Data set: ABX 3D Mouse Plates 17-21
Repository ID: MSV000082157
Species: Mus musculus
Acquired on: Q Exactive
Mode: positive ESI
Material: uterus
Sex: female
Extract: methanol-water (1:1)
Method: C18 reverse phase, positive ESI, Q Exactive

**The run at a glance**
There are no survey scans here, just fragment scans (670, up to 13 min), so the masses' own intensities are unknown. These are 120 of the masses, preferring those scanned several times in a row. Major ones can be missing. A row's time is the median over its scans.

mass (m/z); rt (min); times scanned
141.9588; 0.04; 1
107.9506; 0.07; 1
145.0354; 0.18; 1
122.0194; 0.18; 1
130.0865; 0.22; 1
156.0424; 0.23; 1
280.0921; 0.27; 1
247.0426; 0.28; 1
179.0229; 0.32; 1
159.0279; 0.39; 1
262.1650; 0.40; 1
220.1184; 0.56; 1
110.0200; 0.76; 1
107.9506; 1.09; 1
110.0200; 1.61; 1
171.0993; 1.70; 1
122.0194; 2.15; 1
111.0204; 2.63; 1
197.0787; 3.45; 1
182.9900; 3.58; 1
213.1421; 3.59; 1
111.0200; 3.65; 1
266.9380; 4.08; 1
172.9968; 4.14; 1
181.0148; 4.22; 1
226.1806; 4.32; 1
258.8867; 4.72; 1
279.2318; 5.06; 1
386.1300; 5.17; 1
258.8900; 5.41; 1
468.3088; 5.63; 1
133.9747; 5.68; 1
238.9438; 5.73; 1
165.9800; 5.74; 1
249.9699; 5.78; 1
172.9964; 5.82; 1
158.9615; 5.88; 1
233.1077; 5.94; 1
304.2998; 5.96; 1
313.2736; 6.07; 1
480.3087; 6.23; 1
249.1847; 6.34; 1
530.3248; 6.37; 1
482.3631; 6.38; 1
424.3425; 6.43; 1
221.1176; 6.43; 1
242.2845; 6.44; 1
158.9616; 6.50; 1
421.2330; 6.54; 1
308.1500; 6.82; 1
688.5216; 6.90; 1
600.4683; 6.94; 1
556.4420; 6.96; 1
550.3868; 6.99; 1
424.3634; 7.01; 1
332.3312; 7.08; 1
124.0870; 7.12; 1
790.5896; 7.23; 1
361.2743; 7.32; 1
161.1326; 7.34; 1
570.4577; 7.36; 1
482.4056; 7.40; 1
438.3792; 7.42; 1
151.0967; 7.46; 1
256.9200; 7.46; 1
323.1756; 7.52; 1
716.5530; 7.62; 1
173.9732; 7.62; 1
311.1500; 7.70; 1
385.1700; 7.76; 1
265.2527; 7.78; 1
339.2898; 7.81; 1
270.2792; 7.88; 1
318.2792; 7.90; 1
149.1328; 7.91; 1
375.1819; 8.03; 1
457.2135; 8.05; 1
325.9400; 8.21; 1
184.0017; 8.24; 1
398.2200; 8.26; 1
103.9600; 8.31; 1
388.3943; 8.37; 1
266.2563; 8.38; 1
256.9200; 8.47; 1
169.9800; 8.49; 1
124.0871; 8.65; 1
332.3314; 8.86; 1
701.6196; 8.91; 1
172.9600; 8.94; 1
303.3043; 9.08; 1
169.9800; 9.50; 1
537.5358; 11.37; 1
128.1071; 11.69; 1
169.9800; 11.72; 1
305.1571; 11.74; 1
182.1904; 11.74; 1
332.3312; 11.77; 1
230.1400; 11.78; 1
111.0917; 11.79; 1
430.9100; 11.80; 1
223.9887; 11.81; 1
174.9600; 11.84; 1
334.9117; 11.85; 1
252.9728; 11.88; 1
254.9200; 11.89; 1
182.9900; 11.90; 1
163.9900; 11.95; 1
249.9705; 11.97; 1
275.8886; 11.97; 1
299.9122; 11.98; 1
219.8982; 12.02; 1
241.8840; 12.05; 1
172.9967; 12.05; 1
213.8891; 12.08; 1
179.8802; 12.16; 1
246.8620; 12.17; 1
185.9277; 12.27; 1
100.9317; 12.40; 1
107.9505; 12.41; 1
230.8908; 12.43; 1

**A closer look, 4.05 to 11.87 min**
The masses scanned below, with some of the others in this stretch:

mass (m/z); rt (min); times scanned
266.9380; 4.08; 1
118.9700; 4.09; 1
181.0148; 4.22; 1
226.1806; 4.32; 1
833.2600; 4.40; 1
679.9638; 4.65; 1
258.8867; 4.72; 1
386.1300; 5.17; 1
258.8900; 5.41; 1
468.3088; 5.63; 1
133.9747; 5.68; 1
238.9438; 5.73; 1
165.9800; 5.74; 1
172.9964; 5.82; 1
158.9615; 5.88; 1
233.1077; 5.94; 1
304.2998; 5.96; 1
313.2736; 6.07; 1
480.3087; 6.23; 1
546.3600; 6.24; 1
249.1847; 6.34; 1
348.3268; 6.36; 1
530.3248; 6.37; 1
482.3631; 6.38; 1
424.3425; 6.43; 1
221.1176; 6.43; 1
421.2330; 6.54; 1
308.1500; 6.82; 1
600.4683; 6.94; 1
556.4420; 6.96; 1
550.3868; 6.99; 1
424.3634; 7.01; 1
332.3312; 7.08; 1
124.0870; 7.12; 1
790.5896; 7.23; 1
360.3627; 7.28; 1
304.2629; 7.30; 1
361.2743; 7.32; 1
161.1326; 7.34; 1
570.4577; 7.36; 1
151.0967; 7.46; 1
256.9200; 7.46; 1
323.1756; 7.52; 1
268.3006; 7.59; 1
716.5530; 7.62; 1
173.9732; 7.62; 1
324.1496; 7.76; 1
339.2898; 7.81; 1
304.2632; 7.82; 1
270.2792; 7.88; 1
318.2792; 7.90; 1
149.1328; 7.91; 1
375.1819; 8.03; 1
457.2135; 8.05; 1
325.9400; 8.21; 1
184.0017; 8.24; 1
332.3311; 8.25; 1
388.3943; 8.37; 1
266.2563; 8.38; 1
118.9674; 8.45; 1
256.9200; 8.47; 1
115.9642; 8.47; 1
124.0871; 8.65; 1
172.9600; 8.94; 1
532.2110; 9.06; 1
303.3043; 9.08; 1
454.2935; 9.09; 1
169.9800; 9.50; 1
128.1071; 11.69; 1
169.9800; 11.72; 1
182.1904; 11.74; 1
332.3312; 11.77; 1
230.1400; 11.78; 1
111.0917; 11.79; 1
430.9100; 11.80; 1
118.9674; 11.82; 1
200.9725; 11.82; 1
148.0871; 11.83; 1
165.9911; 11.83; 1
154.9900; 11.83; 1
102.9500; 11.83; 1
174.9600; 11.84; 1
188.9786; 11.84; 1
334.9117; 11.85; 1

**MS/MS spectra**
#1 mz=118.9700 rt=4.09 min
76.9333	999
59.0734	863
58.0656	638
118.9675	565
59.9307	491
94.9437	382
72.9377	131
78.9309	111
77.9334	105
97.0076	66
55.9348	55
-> Likely inorganic or metal-containing ion. (p = 0.80)

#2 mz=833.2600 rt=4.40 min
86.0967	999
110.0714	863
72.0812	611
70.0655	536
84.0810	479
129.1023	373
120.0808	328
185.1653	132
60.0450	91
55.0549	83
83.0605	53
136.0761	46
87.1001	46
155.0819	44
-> No confident match or formula.

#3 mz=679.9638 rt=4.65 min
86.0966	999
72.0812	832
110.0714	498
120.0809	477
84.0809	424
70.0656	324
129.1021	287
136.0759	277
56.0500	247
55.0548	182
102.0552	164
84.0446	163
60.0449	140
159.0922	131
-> Unassigned.

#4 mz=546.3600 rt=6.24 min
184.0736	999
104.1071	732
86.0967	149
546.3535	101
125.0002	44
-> Unknown.

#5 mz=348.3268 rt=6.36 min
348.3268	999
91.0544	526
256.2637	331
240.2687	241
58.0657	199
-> Ion formula C23H42NO+; adduct and structure open. (p = 1.00). Class: Benzene and substituted derivatives.
Assigned peaks:
- 58.0657 C3H8N+
- 91.0544 C7H7+
- 240.2687 C16H34N+
- 256.2637 C16H34NO+
- 348.3268 C23H42NO+ precursor

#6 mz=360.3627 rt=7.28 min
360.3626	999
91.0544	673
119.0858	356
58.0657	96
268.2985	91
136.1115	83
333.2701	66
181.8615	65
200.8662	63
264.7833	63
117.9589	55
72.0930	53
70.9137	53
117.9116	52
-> Ion C25H46N+, likely [M]+ of C25H46N; structure open. (p = 0.92). Class: Benzene and substituted derivatives.
Assigned peaks:
- 58.0657 C3H8N+
- 91.0544 C7H7+
- 119.0858 C9H11+
- 136.1115 C9H14N+
- 360.3626 C25H46N+ precursor
Ranked candidates for C25H46N [M]+:
- (4-ethylphenyl)methyl-dimethyl-tetradecylazanium, CCCCCCCCCCCCCC[N+](C)(C)Cc1ccc(CC)cc1: 49%
- Cetalkonium, CCCCCCCCCCCCCCCC[N+](C)(C)Cc1ccccc1: 13%
- not listed: 38%

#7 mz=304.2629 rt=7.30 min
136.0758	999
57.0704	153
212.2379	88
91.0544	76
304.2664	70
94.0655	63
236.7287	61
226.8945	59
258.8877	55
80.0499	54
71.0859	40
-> Ion formula C20H34NO+; adduct and structure open. (p = 0.99).
Assigned peaks:
- 57.0704 C4H9+
- 71.0859 C5H11+
- 80.0499 C5H6N+
- 91.0544 C7H7+
- 94.0655 C6H8N+
- 136.0758 C8H10NO+
- 212.2379 C14H30N+
- 304.2664 C20H34NO+ precursor

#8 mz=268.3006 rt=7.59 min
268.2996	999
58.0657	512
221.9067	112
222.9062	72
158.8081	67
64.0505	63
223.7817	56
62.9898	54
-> Tentative composition C18H38N+. Possibly formed in the source. (p = 0.88).
Assigned peaks:
- 58.0657 C3H8N+
- 268.2996 C18H38N+ precursor

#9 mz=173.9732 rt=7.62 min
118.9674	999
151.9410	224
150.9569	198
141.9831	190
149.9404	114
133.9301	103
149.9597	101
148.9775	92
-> Likely inorganic or metal-containing ion. (p = 0.80)

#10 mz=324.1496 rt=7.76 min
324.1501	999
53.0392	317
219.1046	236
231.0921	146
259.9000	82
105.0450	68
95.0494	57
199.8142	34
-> Ion C22H18N3+, likely [M+H]+ of C22H17N3; structure open. (p = 0.95).
Assigned peaks:
- 53.0392 C4H5+
- 105.0450 C6H5N2+
- 219.1046 C16H13N+•
- 231.0921 C16H11N2+
- 324.1501 C22H18N3+ precursor
Ranked candidates for C22H17N3 [M+H]+:
- N-phenyl-4-phenyldiazenylnaphthalen-1-amine, c1ccc(N=Nc2ccc(Nc3ccccc3)c3ccccc23)cc1: 45%
- (2,5-diphenyl-1H-pyrrol-3-yl)-phenyldiazene, c1ccc(N=Nc2cc(-c3ccccc3)[nH]c2-c2ccccc2)cc1: 11%
- N-(4-phenyldiazenylphenyl)naphthalen-2-amine, c1ccc(N=Nc2ccc(Nc3ccc4ccccc4c3)cc2)cc1: 4%
- not listed: 40%

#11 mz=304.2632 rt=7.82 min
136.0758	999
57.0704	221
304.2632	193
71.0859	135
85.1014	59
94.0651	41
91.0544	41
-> Ion formula C20H34NO+; adduct and structure open. (p = 0.99).
Assigned peaks:
- 57.0704 C4H9+
- 71.0859 C5H11+
- 85.1014 C6H13+
- 91.0544 C7H7+
- 94.0651 C6H8N+
- 136.0758 C8H10NO+
- 304.2632 C20H34NO+ precursor
Ranked candidates for C20H33NO [M+H]+:
- N-(4-dodecylphenyl)acetamide, CCCCCCCCCCCCc1ccc(NC(C)=O)cc1: 10%
- not listed: 90%

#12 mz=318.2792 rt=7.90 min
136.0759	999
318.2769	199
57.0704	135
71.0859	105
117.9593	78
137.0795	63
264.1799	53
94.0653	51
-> Ion formula C21H36NO+; adduct and structure open. (p = 0.99).
Assigned peaks:
- 57.0704 C4H9+
- 71.0859 C5H11+
- 94.0653 C6H8N+
- 136.0759 C8H10NO+
- 318.2769 C21H36NO+ precursor

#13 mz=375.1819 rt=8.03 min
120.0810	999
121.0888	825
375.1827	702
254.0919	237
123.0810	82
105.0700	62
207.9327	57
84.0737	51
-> Ion C22H23N4O2+, likely [M+H]+ of C22H22N4O2; structure open. (p = 0.94).
Assigned peaks:
- 105.0700 C8H9+
- 120.0810 C8H10N+
- 121.0888 C8H11N+•
- 123.0810 C8H11O+
- 254.0919 C14H12N3O2+
- 375.1827 C22H23N4O2+ precursor
Ranked candidates for C22H22N4O2 [M+H]+:
- 4,6-bis[(2,4-dimethylphenyl)diazenyl]benzene-1,3-diol, Cc1ccc(N=Nc2cc(N=Nc3ccc(C)cc3C)c(O)cc2O)c(C)c1: 10%
- Cc1ccc(NN=c2ccc(=O)c(=NNc3ccc(C)cc3C)c2=O)c(C)c1: 10%
- not listed: 80%

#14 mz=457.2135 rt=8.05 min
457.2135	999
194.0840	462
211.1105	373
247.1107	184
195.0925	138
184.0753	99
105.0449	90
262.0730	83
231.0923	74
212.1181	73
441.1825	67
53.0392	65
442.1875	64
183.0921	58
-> [M+H]+ of C29H24N6. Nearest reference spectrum Sudan Black B, CC1(C)Nc2cccc3c(N=Nc4ccc(N=Nc5ccccc5)c5ccccc45)ccc(c23)N1; the fit is partial, so an isomer is as likely.
Assigned peaks:
- 105.0449 C6H5N2+
- 183.0921 C12H11N2+
- 194.0840 C13H10N2+•
- 195.0925 C13H11N2+
- 211.1105 C13H13N3+•
- 212.1181 C13H14N3+
- 231.0923 C16H11N2+
- 247.1107 C16H13N3+•
- 457.2135 C29H25N6+ precursor

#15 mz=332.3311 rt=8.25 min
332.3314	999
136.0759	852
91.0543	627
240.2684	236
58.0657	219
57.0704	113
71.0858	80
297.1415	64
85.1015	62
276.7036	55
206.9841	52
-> Ion formula C23H42N+; adduct and structure open. (p = 1.00). Class: Benzene and substituted derivatives.
Assigned peaks:
- 57.0704 C4H9+
- 58.0657 C3H8N+
- 71.0858 C5H11+
- 85.1015 C6H13+
- 91.0543 C7H7+
- 240.2684 C16H34N+
- 332.3314 C23H42N+ precursor

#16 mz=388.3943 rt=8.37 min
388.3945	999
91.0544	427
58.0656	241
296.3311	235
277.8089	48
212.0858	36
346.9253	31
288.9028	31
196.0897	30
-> [M]+ of C27H50N: N-Benzyldimethylstearyl ammonium, CCCCCCCCCCCCCCCCCC[N+](C)(C)Cc1ccccc1, or an isomer much like it. (p = 0.96). Class: Benzene and substituted derivatives.
Assigned peaks:
- 58.0656 C3H8N+
- 91.0544 C7H7+
- 296.3311 C20H42N+
- 388.3945 C27H50N+ precursor

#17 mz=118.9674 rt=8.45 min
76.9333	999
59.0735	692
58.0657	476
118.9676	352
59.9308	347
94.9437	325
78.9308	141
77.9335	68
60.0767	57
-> Likely inorganic or metal-containing ion. (p = 0.80)

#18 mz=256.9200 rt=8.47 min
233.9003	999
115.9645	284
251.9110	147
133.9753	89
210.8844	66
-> Likely inorganic or metal-containing ion. (p = 0.80)

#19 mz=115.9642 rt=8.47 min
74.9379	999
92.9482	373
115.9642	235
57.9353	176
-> Likely inorganic or metal-containing ion. (p = 0.80)

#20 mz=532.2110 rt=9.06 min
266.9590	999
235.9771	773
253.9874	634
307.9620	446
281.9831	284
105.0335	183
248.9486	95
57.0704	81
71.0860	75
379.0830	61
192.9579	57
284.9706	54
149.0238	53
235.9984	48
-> Unassigned.

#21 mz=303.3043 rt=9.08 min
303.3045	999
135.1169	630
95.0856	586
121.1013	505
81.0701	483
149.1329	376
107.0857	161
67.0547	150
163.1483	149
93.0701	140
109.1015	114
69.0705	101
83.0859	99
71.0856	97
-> Ion formula C22H39+; adduct and structure open. Possibly formed in the source. (p = 0.98).
Assigned peaks:
- 67.0547 C5H7+
- 69.0705 C5H9+
- 71.0856 C5H11+
- 81.0701 C6H9+
- 83.0859 C6H11+
- 93.0701 C7H9+
- 95.0856 C7H11+
- 107.0857 C8H11+
- 109.1015 C8H13+
- 121.1013 C9H13+
- 135.1169 C10H15+
- 149.1329 C11H17+
- 163.1483 C12H19+
- 303.3045 C22H39+ precursor

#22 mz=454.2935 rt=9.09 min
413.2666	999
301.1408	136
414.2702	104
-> Tentative composition C26H41NNaO4+. Another ion of the same compound would help confirm this. (p = 0.79).
Assigned peaks:
- 301.1408 C16H22NaO4+
- 413.2666 C24H38NaO4+

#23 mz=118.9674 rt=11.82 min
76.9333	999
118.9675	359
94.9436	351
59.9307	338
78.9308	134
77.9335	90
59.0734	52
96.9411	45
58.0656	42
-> Likely inorganic or metal-containing ion. (p = 0.80)

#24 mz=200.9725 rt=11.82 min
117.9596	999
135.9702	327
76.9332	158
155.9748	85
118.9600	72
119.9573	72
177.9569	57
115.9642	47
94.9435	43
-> Likely inorganic or metal-containing ion. (p = 0.80)

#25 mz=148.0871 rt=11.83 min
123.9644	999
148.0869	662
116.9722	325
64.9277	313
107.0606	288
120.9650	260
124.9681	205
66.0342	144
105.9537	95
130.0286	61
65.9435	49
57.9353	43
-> Tentative composition C8H10N3+. Much of the strong signal is not assigned to this ion.

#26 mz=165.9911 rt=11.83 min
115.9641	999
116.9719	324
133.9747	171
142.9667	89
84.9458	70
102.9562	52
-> Likely inorganic or metal-containing ion. (p = 0.80)

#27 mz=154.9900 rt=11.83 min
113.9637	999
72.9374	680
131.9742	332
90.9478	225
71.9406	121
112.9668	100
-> Likely inorganic or metal-containing ion. (p = 0.80)

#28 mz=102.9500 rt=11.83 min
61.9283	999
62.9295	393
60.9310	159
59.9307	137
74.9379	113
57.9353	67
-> Likely inorganic or metal-containing ion. (p = 0.80)

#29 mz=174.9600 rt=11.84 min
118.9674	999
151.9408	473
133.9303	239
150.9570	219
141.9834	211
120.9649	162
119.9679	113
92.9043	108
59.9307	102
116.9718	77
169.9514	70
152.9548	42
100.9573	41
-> Likely inorganic or metal-containing ion. (p = 0.80)

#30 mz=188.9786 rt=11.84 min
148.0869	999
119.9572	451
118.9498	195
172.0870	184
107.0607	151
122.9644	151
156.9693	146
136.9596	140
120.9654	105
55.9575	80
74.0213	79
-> Likely inorganic or metal-containing ion. This scan alone may not settle the call. (p = 0.78)

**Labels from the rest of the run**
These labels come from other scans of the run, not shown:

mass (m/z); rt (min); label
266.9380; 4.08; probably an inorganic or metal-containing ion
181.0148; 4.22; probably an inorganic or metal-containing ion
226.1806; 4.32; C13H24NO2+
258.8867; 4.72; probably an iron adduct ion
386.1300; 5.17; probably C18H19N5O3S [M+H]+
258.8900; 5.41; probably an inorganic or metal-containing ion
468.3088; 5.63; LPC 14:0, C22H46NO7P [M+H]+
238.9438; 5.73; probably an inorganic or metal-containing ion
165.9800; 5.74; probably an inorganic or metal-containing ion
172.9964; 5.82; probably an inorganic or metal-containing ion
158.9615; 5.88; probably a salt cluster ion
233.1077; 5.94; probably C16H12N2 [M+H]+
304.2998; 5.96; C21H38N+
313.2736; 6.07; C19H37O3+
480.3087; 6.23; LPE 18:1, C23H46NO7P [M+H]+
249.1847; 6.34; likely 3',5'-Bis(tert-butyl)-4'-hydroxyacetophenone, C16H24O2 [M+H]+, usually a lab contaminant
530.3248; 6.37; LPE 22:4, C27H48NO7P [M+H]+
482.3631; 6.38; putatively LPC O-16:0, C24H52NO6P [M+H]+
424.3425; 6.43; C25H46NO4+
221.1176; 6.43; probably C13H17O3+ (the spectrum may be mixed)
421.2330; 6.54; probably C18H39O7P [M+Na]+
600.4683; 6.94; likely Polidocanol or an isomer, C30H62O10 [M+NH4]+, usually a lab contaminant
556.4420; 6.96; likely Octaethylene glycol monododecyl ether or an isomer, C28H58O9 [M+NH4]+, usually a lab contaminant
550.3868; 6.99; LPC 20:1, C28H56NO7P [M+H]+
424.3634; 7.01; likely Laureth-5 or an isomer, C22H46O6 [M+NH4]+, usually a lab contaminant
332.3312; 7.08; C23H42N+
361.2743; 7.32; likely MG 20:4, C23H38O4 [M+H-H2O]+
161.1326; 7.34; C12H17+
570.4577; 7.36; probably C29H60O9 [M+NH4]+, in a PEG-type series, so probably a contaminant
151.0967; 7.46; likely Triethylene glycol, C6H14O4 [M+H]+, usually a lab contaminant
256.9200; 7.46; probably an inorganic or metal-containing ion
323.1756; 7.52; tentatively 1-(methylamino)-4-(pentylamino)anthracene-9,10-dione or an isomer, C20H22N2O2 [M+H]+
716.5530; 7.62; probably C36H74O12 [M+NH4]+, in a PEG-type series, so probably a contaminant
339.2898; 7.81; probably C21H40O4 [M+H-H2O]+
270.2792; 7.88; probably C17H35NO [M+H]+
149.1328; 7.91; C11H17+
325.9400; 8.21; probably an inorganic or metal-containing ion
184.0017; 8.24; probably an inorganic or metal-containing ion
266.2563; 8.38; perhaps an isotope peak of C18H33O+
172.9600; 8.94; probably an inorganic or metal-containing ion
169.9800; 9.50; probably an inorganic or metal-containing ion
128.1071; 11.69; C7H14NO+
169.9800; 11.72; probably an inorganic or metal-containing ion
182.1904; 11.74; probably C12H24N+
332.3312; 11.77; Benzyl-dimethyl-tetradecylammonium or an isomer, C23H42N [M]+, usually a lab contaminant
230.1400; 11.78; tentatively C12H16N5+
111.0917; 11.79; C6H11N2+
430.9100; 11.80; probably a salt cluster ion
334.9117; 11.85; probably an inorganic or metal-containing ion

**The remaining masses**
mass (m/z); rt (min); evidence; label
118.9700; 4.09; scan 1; probably an inorganic or metal-containing ion
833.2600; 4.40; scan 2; no label
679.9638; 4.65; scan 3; no label
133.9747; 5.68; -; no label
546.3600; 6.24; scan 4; no label
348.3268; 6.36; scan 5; C23H42NO+
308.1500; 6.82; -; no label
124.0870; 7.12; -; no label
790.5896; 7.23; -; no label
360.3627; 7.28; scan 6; probably C25H46N [M]+
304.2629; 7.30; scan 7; C20H34NO+
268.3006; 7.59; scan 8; tentatively C18H38N+
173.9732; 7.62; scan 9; probably an inorganic or metal-containing ion
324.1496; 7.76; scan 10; probably C22H17N3 [M+H]+
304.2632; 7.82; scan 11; C20H34NO+
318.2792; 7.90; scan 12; C21H36NO+
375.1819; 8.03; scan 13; probably C22H22N4O2 [M+H]+
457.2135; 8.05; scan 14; tentatively Sudan Black B or an isomer, C29H24N6 [M+H]+, usually a lab contaminant
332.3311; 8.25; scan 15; C23H42N+
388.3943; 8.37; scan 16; N-Benzyldimethylstearyl ammonium or an isomer, C27H50N [M]+, usually a lab contaminant
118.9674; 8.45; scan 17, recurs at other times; probably an inorganic or metal-containing ion (perhaps background, or a peak's tail)
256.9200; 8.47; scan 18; probably an inorganic or metal-containing ion
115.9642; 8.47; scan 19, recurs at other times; probably an inorganic or metal-containing ion (perhaps background, or a peak's tail)
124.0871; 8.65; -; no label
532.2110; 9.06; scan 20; no label
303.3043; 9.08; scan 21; C22H39+
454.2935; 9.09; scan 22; tentatively C26H41NNaO4+
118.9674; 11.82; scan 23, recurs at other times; probably an inorganic or metal-containing ion (perhaps background, or a peak's tail)
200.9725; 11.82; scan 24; probably an inorganic or metal-containing ion
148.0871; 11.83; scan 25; tentatively C8H10N3+ (the spectrum may be mixed)
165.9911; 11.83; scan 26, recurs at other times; probably an inorganic or metal-containing ion (perhaps background, or a peak's tail)
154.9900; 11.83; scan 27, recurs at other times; probably an inorganic or metal-containing ion (perhaps background, or a peak's tail)
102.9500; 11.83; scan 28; probably an inorganic or metal-containing ion
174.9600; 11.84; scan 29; probably an inorganic or metal-containing ion
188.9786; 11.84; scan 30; probably an inorganic or metal-containing ion